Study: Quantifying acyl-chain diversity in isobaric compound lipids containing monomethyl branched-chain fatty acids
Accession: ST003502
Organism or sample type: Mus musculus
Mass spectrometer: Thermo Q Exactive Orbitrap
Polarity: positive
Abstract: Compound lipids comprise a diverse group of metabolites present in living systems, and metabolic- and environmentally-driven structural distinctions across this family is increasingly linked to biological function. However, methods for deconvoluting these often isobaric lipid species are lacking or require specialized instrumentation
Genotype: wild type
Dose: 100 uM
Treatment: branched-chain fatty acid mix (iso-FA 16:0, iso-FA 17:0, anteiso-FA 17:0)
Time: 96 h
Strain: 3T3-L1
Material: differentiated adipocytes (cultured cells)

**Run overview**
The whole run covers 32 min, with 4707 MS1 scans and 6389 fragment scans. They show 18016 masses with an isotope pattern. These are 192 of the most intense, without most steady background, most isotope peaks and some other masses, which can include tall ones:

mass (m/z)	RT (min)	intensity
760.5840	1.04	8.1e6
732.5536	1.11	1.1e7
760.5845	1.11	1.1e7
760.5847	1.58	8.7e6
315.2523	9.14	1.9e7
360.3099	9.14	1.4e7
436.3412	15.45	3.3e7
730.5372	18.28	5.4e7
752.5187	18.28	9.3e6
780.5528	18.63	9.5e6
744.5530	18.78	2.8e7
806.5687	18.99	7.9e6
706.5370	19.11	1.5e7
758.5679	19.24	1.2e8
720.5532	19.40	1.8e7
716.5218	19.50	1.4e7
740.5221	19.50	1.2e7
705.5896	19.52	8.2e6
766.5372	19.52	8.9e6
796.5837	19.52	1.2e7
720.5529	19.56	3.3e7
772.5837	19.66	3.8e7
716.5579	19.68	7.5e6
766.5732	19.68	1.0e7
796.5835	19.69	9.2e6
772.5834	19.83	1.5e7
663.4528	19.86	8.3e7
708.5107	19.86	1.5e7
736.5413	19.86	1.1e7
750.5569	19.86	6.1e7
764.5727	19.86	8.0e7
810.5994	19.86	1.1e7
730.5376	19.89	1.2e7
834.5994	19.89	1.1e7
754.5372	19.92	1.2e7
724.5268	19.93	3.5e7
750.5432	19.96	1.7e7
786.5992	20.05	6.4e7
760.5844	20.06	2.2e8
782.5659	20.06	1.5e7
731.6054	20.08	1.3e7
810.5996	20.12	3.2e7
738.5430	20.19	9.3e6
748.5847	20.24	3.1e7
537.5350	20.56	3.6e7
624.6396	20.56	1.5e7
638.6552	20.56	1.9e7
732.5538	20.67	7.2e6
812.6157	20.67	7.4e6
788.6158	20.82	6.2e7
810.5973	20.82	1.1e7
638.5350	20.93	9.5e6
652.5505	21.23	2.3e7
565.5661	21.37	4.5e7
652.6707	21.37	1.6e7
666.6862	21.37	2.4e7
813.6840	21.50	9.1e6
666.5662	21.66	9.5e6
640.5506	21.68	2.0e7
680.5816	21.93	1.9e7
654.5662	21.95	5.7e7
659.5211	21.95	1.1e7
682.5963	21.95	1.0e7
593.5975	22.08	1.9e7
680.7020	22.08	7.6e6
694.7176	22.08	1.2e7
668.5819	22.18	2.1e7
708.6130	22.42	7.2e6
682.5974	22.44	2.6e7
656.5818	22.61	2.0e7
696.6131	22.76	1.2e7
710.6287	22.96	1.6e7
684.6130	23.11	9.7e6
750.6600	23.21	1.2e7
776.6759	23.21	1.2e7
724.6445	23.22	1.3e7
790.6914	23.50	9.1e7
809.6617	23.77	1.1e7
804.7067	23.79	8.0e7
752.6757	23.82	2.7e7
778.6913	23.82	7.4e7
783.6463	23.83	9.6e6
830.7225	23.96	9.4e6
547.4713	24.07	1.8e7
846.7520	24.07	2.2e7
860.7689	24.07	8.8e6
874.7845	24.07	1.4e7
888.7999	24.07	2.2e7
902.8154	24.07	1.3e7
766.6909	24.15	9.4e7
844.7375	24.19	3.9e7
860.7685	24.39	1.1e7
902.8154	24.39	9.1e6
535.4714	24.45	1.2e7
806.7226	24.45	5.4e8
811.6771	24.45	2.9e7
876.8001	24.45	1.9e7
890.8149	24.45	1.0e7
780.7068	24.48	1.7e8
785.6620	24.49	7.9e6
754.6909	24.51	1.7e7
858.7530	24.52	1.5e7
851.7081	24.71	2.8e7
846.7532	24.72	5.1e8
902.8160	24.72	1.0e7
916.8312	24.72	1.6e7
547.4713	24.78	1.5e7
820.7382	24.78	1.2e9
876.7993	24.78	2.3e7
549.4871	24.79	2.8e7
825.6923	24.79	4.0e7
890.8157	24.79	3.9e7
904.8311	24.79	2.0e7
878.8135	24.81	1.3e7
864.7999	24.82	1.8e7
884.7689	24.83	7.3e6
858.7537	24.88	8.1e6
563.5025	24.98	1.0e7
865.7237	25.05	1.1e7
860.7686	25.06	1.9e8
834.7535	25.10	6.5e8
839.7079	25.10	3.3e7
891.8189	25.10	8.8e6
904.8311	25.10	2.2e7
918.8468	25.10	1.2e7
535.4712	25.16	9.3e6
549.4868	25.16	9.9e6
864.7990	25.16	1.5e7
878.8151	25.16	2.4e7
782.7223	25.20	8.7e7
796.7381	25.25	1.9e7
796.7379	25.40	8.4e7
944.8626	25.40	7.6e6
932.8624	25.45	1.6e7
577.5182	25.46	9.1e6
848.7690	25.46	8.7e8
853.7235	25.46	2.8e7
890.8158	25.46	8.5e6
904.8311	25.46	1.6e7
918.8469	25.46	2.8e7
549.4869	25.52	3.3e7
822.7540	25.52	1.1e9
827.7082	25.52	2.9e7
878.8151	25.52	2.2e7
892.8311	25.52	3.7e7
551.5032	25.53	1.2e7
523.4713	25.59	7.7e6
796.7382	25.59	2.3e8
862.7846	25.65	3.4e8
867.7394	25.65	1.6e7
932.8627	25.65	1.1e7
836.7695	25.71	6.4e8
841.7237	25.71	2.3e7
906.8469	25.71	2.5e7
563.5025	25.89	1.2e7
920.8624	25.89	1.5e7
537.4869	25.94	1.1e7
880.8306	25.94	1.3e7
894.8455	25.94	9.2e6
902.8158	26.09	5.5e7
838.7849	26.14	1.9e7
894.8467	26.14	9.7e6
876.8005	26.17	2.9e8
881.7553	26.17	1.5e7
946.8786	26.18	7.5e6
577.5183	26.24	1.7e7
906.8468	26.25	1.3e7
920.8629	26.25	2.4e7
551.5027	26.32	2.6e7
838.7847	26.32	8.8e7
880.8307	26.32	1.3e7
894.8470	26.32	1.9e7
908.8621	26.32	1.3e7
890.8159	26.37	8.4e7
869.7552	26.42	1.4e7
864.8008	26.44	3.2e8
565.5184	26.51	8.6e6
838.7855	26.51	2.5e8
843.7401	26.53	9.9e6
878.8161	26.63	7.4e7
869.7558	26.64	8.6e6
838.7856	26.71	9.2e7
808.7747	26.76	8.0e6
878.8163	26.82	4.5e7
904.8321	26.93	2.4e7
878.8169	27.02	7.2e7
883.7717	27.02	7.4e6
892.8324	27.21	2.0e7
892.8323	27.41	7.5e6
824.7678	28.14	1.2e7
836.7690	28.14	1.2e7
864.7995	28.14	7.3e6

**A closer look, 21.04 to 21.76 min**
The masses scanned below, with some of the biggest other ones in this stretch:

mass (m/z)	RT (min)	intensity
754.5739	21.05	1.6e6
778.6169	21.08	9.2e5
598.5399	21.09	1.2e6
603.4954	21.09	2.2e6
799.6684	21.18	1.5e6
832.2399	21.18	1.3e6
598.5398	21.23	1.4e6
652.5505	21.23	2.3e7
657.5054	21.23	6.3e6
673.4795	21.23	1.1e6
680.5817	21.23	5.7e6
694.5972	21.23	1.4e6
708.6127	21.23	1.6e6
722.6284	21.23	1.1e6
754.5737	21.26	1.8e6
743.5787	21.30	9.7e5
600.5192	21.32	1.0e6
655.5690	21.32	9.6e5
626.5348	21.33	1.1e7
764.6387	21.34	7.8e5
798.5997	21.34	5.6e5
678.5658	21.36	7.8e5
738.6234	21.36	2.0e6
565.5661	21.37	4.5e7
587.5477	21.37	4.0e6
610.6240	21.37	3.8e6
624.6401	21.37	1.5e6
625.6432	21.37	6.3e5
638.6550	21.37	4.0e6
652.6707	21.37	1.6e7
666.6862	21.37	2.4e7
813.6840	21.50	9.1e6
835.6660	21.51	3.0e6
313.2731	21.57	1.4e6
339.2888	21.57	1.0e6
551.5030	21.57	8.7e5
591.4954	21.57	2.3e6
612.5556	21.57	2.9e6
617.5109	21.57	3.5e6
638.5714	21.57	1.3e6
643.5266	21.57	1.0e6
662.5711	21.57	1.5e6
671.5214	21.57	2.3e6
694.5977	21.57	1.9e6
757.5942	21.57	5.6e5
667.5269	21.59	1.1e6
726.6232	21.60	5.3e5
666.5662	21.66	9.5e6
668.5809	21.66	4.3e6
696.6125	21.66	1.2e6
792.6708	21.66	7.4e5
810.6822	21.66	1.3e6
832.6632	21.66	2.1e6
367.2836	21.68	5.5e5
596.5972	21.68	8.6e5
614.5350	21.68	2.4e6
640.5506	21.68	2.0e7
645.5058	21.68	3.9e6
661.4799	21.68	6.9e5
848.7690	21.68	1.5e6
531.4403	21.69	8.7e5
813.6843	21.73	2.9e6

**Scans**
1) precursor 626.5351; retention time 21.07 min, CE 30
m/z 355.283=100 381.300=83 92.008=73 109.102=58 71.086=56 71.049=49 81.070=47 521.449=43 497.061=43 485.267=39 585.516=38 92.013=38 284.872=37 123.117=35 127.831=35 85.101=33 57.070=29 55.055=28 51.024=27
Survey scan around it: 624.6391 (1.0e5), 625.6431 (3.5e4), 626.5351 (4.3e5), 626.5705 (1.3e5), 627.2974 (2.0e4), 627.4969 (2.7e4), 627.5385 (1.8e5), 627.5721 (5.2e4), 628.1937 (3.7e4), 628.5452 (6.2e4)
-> Best ion formula, uncertain: C37H72NO6+. (p = 0.61).
Peak assignments:
  55.055 C4H7+
  57.070 C4H9+
  71.049 C4H7O+
  71.086 C5H11+
  81.070 C6H9+
  85.101 C6H13+
  109.102 C8H13+
  123.117 C9H15+
  355.283 C21H39O4+
  381.300 C23H41O4+

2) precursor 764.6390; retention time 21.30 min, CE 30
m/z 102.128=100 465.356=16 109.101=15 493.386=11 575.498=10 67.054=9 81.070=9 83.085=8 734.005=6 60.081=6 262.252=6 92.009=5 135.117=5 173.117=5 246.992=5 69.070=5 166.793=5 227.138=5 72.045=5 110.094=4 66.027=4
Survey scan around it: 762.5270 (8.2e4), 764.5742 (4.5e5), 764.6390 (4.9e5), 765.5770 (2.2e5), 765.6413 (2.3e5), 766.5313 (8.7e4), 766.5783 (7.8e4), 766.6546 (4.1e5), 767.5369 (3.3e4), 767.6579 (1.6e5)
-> Ion formula C46H86NO7+; adduct and structure open. (p = 0.94). Class: Glycerolipids.
Peak assignments:
  67.054 C5H7+
  69.070 C5H9+
  81.070 C6H9+
  83.085 C6H11+
  109.101 C8H13+
  135.117 C10H15+
  173.117 C9H17O3+
  262.252 C18H32N+
  465.356 C28H49O5+

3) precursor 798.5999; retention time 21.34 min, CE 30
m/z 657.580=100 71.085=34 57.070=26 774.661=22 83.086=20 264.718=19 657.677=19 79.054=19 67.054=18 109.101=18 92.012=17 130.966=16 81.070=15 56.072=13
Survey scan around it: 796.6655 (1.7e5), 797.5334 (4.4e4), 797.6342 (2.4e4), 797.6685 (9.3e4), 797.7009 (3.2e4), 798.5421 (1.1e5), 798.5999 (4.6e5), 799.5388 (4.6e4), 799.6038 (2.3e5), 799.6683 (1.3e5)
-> Fragments are those of a phosphatidylethanolamine. Mass fits PE 40:3, C45H84NO8P, as [M+H]+.
Peak assignments:
  57.070 C4H9+
  67.054 C5H7+
  71.085 C5H11+
  79.054 C6H7+
  81.070 C6H9+
  83.086 C6H11+
  109.101 C8H13+
  657.580 C43H77O4+

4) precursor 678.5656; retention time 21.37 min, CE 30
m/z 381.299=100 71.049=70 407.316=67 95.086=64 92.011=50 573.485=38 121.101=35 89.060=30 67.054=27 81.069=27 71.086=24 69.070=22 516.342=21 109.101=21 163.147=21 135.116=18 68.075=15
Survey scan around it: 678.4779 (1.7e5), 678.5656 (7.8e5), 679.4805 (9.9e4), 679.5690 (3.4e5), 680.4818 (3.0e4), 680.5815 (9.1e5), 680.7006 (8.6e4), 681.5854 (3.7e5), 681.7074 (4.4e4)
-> Best ion formula, uncertain: C41H76NO6+.
Peak assignments:
  67.054 C5H7+
  69.070 C5H9+
  71.049 C4H7O+
  71.086 C5H11+
  81.069 C6H9+
  95.086 C7H11+
  109.101 C8H13+
  121.101 C9H13+
  135.116 C10H15+
  163.147 C12H19+
  381.299 C23H41O4+
  407.316 C25H43O4+
  573.485 C37H65O4+

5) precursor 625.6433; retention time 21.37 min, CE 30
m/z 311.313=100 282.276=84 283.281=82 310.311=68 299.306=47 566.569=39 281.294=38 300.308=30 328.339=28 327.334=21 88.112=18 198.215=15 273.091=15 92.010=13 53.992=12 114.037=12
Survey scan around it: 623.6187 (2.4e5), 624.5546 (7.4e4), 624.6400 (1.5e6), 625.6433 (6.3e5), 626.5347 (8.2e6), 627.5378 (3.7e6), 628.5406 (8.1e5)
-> Losses from the precursor: C3H9N to 566.569. Low-mass fragments fit 88.112 C5H14N+.

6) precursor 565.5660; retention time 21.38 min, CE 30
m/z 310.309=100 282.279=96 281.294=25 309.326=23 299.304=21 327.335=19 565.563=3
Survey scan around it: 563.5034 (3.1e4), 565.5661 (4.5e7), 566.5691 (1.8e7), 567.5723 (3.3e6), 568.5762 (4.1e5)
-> Ion formula C36H73N2O2+; adduct and structure open. (p = 1.00).
Peak assignments:
  281.294 C18H37N2+
  282.279 C18H36NO+
  309.326 C20H41N2+
  565.563 C36H73N2O2+ (precursor)

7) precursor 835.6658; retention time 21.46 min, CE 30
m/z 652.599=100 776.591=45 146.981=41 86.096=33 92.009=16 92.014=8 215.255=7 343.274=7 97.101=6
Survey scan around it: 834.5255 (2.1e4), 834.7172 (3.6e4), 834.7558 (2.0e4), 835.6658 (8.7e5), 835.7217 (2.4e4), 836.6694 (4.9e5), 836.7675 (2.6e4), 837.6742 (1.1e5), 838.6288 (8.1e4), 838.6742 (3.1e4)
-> Lipid SM 42:2;O2 (C47H93N2O6P, [M+Na]+); chains and positions are not fixed. (p = 0.94).
Peak assignments:
  86.096 C5H12N+
  97.101 C7H13+
  146.981 C2H5NaO4P+
  343.274 C22H35N2O+
  776.591 C44H84NNaO6P+

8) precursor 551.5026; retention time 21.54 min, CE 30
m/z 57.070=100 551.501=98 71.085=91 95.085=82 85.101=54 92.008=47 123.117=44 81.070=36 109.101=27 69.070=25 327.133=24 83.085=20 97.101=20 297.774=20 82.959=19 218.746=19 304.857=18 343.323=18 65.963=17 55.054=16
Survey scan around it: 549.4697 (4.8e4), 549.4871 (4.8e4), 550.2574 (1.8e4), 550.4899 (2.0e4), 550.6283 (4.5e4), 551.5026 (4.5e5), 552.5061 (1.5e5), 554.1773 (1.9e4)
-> Ion formula C35H67O4+; adduct and structure open. (p = 1.00).
Peak assignments:
  55.054 C4H7+
  57.070 C4H9+
  69.070 C5H9+
  71.085 C5H11+
  81.070 C6H9+
  83.085 C6H11+
  85.101 C6H13+
  95.085 C7H11+
  97.101 C7H13+
  109.101 C8H13+
  123.117 C9H15+
  551.501 C35H67O4+ (precursor)

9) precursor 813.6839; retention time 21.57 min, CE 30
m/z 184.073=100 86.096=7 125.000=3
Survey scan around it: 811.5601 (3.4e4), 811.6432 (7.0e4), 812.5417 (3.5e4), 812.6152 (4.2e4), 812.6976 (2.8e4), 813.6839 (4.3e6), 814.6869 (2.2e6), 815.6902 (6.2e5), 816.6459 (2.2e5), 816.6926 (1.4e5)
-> Elutes with scan 7, and together they fit one molecule, C47H93N2O6P, as [M+Na]+ there and [M+H]+ here. Fragments are those of a sphingomyelin. Mass fits SM 42:2;O2, C47H93N2O6P, as [M+H]+.
Peak assignments:
  86.096 C5H12N+
  184.073 C5H15NO4P+

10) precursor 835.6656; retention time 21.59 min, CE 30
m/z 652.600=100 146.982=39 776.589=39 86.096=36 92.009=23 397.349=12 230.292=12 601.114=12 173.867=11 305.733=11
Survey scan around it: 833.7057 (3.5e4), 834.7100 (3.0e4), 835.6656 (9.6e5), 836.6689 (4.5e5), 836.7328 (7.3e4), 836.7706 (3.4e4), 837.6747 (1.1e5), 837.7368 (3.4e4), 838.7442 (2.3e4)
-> Lipid SM 42:2;O2 (C47H93N2O6P, [M+Na]+); chains and positions are not fixed. (p = 0.93).
Peak assignments:
  86.096 C5H12N+
  146.982 C2H5NaO4P+
  776.589 C44H84NNaO6P+

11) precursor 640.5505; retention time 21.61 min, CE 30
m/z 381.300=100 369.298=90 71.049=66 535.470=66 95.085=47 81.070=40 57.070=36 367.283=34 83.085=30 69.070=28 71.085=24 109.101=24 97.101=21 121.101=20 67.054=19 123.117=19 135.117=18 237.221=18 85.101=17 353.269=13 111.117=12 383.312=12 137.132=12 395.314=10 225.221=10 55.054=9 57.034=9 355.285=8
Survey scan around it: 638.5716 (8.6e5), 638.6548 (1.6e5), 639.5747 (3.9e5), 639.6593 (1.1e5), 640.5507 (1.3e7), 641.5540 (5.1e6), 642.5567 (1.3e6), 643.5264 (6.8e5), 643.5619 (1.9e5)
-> Best ion formula, uncertain: C38H74NO6+.
Peak assignments:
  55.054 C4H7+
  57.034 C3H5O+
  57.070 C4H9+
  67.054 C5H7+
  69.070 C5H9+
  71.049 C4H7O+
  71.085 C5H11+
  81.070 C6H9+
  83.085 C6H11+
  85.101 C6H13+
  95.085 C7H11+
  97.101 C7H13+
  109.101 C8H13+
  111.117 C8H15+
  121.101 C9H13+
  123.117 C9H15+
  135.117 C10H15+
  137.132 C10H17+
  225.221 C15H29O+
  237.221 C16H29O+
  367.283 C22H39O4+
  381.300 C23H41O4+
  395.314 C24H43O4+
  535.470 C34H63O4+

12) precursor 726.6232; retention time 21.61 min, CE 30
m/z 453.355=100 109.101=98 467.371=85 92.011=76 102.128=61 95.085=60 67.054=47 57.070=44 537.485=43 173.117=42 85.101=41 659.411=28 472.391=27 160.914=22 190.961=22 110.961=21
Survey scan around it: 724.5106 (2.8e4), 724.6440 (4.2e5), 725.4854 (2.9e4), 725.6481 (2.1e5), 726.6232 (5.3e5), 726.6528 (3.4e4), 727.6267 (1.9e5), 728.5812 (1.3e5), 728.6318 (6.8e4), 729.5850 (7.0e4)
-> Ion formula C43H84NO7+; adduct and structure open. (p = 0.98). Class: Glycerolipids.
Peak assignments:
  57.070 C4H9+
  67.054 C5H7+
  85.101 C6H13+
  95.085 C7H11+
  109.101 C8H13+
  173.117 C9H17O3+
  453.355 C27H49O5+
  467.371 C28H51O5+
  537.485 C34H65O4+

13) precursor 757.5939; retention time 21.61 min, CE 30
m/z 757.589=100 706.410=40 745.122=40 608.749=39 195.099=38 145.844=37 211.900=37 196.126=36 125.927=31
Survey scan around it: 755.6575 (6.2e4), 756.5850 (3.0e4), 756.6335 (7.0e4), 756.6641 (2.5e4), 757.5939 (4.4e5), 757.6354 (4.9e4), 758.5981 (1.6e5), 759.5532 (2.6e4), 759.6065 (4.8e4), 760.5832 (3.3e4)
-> Best ion formula, uncertain: C45H82NaO7+. Another ion of the same compound would help confirm this. Some main peaks are unassigned, so the spectrum may be mixed.

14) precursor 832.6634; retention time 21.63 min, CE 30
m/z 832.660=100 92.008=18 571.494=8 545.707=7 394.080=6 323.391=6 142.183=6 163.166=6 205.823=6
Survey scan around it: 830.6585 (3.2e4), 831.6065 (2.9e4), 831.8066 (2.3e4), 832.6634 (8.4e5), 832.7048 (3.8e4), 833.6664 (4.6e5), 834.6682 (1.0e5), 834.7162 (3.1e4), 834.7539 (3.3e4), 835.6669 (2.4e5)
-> Ion formula C48H91NNaO8+; adduct and structure open. Another ion of the same compound would help confirm this.

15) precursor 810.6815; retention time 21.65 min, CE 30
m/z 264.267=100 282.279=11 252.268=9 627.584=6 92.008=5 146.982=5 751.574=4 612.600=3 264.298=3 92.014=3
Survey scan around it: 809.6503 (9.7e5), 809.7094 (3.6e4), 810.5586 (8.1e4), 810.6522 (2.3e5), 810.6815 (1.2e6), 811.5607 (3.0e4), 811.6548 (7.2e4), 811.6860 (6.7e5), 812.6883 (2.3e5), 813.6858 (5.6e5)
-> Lipid: HexCer 18:1;O2/24:1 (C48H91NO8, [M+H]+).
Peak assignments:
  252.268 C17H34N+
  264.267 C18H34N+
  282.279 C18H36NO+

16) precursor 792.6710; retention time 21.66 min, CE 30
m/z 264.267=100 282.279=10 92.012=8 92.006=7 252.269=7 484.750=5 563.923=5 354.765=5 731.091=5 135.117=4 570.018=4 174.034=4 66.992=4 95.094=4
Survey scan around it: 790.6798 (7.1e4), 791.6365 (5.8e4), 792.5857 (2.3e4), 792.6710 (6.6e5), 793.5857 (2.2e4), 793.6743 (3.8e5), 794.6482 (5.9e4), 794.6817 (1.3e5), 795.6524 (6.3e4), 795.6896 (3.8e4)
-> Likely the lipid HexCer 42:2;O2 (C48H91NO8, [M+H-H2O]+). (p = 0.77).
Peak assignments:
  135.117 C10H15+
  264.267 C18H34N+
  282.279 C18H36NO+

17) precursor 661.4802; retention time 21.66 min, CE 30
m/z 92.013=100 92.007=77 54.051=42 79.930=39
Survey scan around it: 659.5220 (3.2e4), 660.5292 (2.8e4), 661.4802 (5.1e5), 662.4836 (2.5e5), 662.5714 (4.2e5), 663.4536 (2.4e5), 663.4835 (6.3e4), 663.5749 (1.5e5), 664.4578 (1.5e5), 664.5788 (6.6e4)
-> Appears at about the same time as scan 11, and the two masses fit one molecule, C38H70O6, as [M+NH4]+ there and [M+K]+ here. The ion is then C38H70KO6+.

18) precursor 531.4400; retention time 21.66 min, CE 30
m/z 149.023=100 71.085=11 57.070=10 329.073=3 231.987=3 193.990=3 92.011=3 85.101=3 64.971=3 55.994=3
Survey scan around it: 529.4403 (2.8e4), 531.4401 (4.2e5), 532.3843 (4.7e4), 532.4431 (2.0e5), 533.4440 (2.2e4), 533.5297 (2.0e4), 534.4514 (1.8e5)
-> Best ion formula, uncertain: C34H59O4+. A better scan would help confirm this. (p = 0.85).
Peak assignments:
  57.070 C4H9+
  71.085 C5H11+
  149.023 C8H5O3+

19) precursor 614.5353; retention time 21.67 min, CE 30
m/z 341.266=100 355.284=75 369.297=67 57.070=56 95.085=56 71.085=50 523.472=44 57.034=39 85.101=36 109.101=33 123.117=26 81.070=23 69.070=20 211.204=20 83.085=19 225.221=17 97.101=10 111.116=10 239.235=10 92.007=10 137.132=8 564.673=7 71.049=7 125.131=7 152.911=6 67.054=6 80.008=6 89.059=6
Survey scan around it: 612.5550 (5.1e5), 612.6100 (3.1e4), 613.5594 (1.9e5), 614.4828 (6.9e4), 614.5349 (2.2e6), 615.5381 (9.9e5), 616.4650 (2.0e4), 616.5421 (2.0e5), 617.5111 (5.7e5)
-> Ion formula C36H72NO6+; adduct and structure open. (p = 0.98). Class: Glycerolipids.
Peak assignments:
  57.034 C3H5O+
  57.070 C4H9+
  67.054 C5H7+
  69.070 C5H9+
  71.049 C4H7O+
  71.085 C5H11+
  81.070 C6H9+
  83.085 C6H11+
  85.101 C6H13+
  95.085 C7H11+
  97.101 C7H13+
  109.101 C8H13+
  111.116 C8H15+
  123.117 C9H15+
  137.132 C10H17+
  211.204 C14H27O+
  225.221 C15H29O+
  239.235 C16H31O+
  355.284 C21H39O4+
  523.472 C33H63O4+

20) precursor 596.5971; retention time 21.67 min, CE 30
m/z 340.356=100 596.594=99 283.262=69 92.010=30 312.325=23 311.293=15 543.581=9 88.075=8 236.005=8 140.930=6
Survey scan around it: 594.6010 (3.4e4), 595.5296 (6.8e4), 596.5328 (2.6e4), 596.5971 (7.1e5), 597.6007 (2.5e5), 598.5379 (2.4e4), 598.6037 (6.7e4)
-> Ion formula C38H78NO3+; adduct and structure open. (p = 0.98).
Peak assignments:
  283.262 C18H35O2+
  311.293 C20H39O2+
  312.325 C20H42NO+
  340.356 C22H46NO+
  596.594 C38H78NO3+ (precursor)

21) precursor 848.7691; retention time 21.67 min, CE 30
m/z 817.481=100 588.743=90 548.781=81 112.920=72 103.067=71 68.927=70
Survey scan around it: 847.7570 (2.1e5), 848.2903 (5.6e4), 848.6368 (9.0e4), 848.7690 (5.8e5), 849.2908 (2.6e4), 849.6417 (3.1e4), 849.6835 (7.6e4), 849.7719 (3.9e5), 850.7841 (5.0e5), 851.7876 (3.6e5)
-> Best ion formula, uncertain: C53H102NO6+. Some main peaks are unassigned, so the spectrum may be mixed.

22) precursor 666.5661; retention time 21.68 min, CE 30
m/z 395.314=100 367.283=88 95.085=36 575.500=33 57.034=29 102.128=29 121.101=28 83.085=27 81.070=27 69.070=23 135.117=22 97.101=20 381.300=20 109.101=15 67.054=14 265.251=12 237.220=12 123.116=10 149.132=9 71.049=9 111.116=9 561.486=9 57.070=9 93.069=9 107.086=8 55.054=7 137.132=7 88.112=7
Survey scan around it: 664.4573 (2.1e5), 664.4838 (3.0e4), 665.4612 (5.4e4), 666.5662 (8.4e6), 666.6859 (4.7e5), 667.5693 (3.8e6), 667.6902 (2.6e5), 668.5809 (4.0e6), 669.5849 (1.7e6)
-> Ion formula C40H76NO6+; adduct and structure open. (p = 0.98).
Peak assignments:
  55.054 C4H7+
  57.034 C3H5O+
  57.070 C4H9+
  67.054 C5H7+
  69.070 C5H9+
  71.049 C4H7O+
  81.070 C6H9+
  83.085 C6H11+
  93.069 C7H9+
  95.085 C7H11+
  97.101 C7H13+
  107.086 C8H11+
  109.101 C8H13+
  111.116 C8H15+
  121.101 C9H13+
  123.116 C9H15+
  135.117 C10H15+
  137.132 C10H17+
  149.132 C11H17+
  265.251 C18H33O+
  367.283 C22H39O4+
  395.314 C24H43O4+
  561.486 C36H65O4+

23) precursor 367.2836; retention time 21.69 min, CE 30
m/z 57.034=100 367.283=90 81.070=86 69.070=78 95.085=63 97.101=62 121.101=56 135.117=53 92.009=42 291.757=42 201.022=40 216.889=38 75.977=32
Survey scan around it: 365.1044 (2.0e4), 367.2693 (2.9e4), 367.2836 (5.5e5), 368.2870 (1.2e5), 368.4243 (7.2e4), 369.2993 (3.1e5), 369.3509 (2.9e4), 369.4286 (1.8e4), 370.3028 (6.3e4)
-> Appears at about the same time as scan 11, whose fragments include this mass, so it may be a piece broken off in the ion source. Without that clue: Best ion formula, uncertain: C22H39O4+. (p = 0.85).
Peak assignments:
  57.034 C3H5O+
  69.070 C5H9+
  81.070 C6H9+
  95.085 C7H11+
  97.101 C7H13+
  121.101 C9H13+
  135.117 C10H15+
  367.283 C22H39O4+ (precursor)

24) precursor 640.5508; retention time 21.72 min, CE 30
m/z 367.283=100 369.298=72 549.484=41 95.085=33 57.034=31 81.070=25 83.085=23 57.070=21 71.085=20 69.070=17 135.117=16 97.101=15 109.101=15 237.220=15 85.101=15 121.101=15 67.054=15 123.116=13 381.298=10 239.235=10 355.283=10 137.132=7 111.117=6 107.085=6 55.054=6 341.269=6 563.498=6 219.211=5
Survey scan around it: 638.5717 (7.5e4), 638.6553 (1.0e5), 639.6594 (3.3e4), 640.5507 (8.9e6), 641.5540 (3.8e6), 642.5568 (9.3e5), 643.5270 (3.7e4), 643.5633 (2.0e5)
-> Best ion formula, uncertain: C38H74NO6+.
Peak assignments:
  55.054 C4H7+
  57.034 C3H5O+
  57.070 C4H9+
  67.054 C5H7+
  69.070 C5H9+
  71.085 C5H11+
  81.070 C6H9+
  83.085 C6H11+
  85.101 C6H13+
  95.085 C7H11+
  97.101 C7H13+
  107.085 C8H11+
  109.101 C8H13+
  111.117 C8H15+
  121.101 C9H13+
  123.116 C9H15+
  135.117 C10H15+
  137.132 C10H17+
  219.211 C16H27+
  237.220 C16H29O+
  341.269 C20H37O4+
  355.283 C21H39O4+
  367.283 C22H39O4+

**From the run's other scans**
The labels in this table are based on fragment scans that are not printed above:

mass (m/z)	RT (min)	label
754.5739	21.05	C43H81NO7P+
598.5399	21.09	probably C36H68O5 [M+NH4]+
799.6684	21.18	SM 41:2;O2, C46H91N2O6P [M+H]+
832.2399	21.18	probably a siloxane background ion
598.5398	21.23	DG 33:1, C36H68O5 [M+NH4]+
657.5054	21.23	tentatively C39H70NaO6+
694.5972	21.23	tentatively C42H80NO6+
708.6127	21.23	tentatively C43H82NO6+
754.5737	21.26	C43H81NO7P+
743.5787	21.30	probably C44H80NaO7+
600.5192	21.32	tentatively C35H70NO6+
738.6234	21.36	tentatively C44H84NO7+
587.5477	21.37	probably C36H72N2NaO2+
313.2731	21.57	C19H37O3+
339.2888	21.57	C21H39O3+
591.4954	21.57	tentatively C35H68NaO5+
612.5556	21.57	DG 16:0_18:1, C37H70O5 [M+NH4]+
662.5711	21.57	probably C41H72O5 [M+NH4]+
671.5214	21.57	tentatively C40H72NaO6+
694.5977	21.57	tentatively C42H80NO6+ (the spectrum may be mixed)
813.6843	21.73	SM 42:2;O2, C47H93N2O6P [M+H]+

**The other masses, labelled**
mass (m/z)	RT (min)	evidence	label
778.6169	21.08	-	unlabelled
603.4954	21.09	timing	probably [M+Na]+ of the molecule that gives 598.5399 (C36H68O5)
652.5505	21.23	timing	probably [M+NH4]+ of the molecule that gives 657.5054 (tentatively C39H70O6)
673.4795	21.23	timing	probably [M+K]+ of the molecule that gives 657.5054 (tentatively C39H70O6)
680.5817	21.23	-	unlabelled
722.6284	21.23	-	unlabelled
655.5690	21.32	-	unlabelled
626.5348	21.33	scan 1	tentatively C37H72NO6+
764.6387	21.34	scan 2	C46H86NO7+
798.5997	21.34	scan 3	PE 40:3, C45H84NO8P [M+H]+
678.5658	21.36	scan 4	tentatively C41H76NO6+
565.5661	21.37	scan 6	C36H73N2O2+
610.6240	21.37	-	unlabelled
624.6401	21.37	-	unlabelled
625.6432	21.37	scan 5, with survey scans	probably an isotope peak of 624.6401
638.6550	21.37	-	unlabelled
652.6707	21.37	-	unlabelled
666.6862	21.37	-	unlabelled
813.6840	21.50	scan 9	SM 42:2;O2, C47H93N2O6P [M+H]+
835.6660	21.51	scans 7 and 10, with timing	probably [M+Na]+ of the molecule that gives 813.6840 (SM 42:2;O2)
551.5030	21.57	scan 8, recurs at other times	C35H67O4+ (perhaps background, or a peak's tail)
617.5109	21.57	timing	probably [M+Na]+ of the molecule that gives 612.5556 (DG 16:0_18:1)
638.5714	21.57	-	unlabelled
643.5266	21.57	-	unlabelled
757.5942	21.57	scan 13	tentatively C45H82NaO7+ (the spectrum may be mixed)
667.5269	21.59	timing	probably [M+Na]+ of the molecule that gives 662.5711 (C41H72O5)
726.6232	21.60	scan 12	C43H84NO7+
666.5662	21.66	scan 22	C40H76NO6+
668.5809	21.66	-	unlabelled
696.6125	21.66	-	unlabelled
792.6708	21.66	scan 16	likely HexCer 42:2;O2, C48H91NO8 [M+H-H2O]+
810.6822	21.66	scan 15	HexCer 18:1;O2/24:1, C48H91NO8 [M+H]+
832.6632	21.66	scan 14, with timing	probably [M+Na]+ of the molecule that gives 810.6822 (HexCer 18:1;O2/24:1)
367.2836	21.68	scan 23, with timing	C22H39O4+, probably an in-source fragment of the molecule that gives 640.5506 (tentatively C38H70O6)
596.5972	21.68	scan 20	C38H78NO3+
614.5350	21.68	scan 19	C36H72NO6+
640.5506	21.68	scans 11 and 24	tentatively C38H74NO6+, which with 645.5058, 661.4799 and 367.2836 fits [M+NH4]+ of C38H70O6
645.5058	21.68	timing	probably [M+Na]+ of the molecule that gives 640.5506 (tentatively C38H70O6)
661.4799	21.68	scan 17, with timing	probably [M+K]+ of the molecule that gives 640.5506 (tentatively C38H70O6)
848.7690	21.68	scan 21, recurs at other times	tentatively C53H102NO6+ (the spectrum may be mixed) (perhaps background, or a peak's tail)
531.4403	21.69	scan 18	tentatively C34H59O4+

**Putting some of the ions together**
- At 21.09 min, 2 masses probably come from one molecule, C36H68O5: 598.5399 [M+NH4]+ and 603.4954 [M+Na]+.
- At 21.23 min, 3 masses probably come from one molecule, C39H70O6: 657.5054 [M+Na]+, 652.5505 [M+NH4]+ and 673.4795 [M+K]+.
- At 21.50 min, 2 masses probably come from one molecule, SM 42:2;O2 (C47H93N2O6P): 813.6840 [M+H]+ and 835.6660 [M+Na]+.
- At 21.57 min, 2 masses probably come from one molecule, DG 16:0_18:1 (C37H70O5): 612.5556 [M+NH4]+ and 617.5109 [M+Na]+.
- At 21.57 min, 2 masses probably come from one molecule, C41H72O5: 662.5711 [M+NH4]+ and 667.5269 [M+Na]+.
- At 21.66 min, 2 masses probably come from one molecule, HexCer 18:1;O2/24:1 (C48H91NO8): 810.6822 [M+H]+ and 832.6632 [M+Na]+.
- At 21.68 min, 4 masses probably come from one molecule, C38H70O6: 640.5506 [M+NH4]+, 645.5058 [M+Na]+, 661.4799 [M+K]+ and 367.2836 fragment.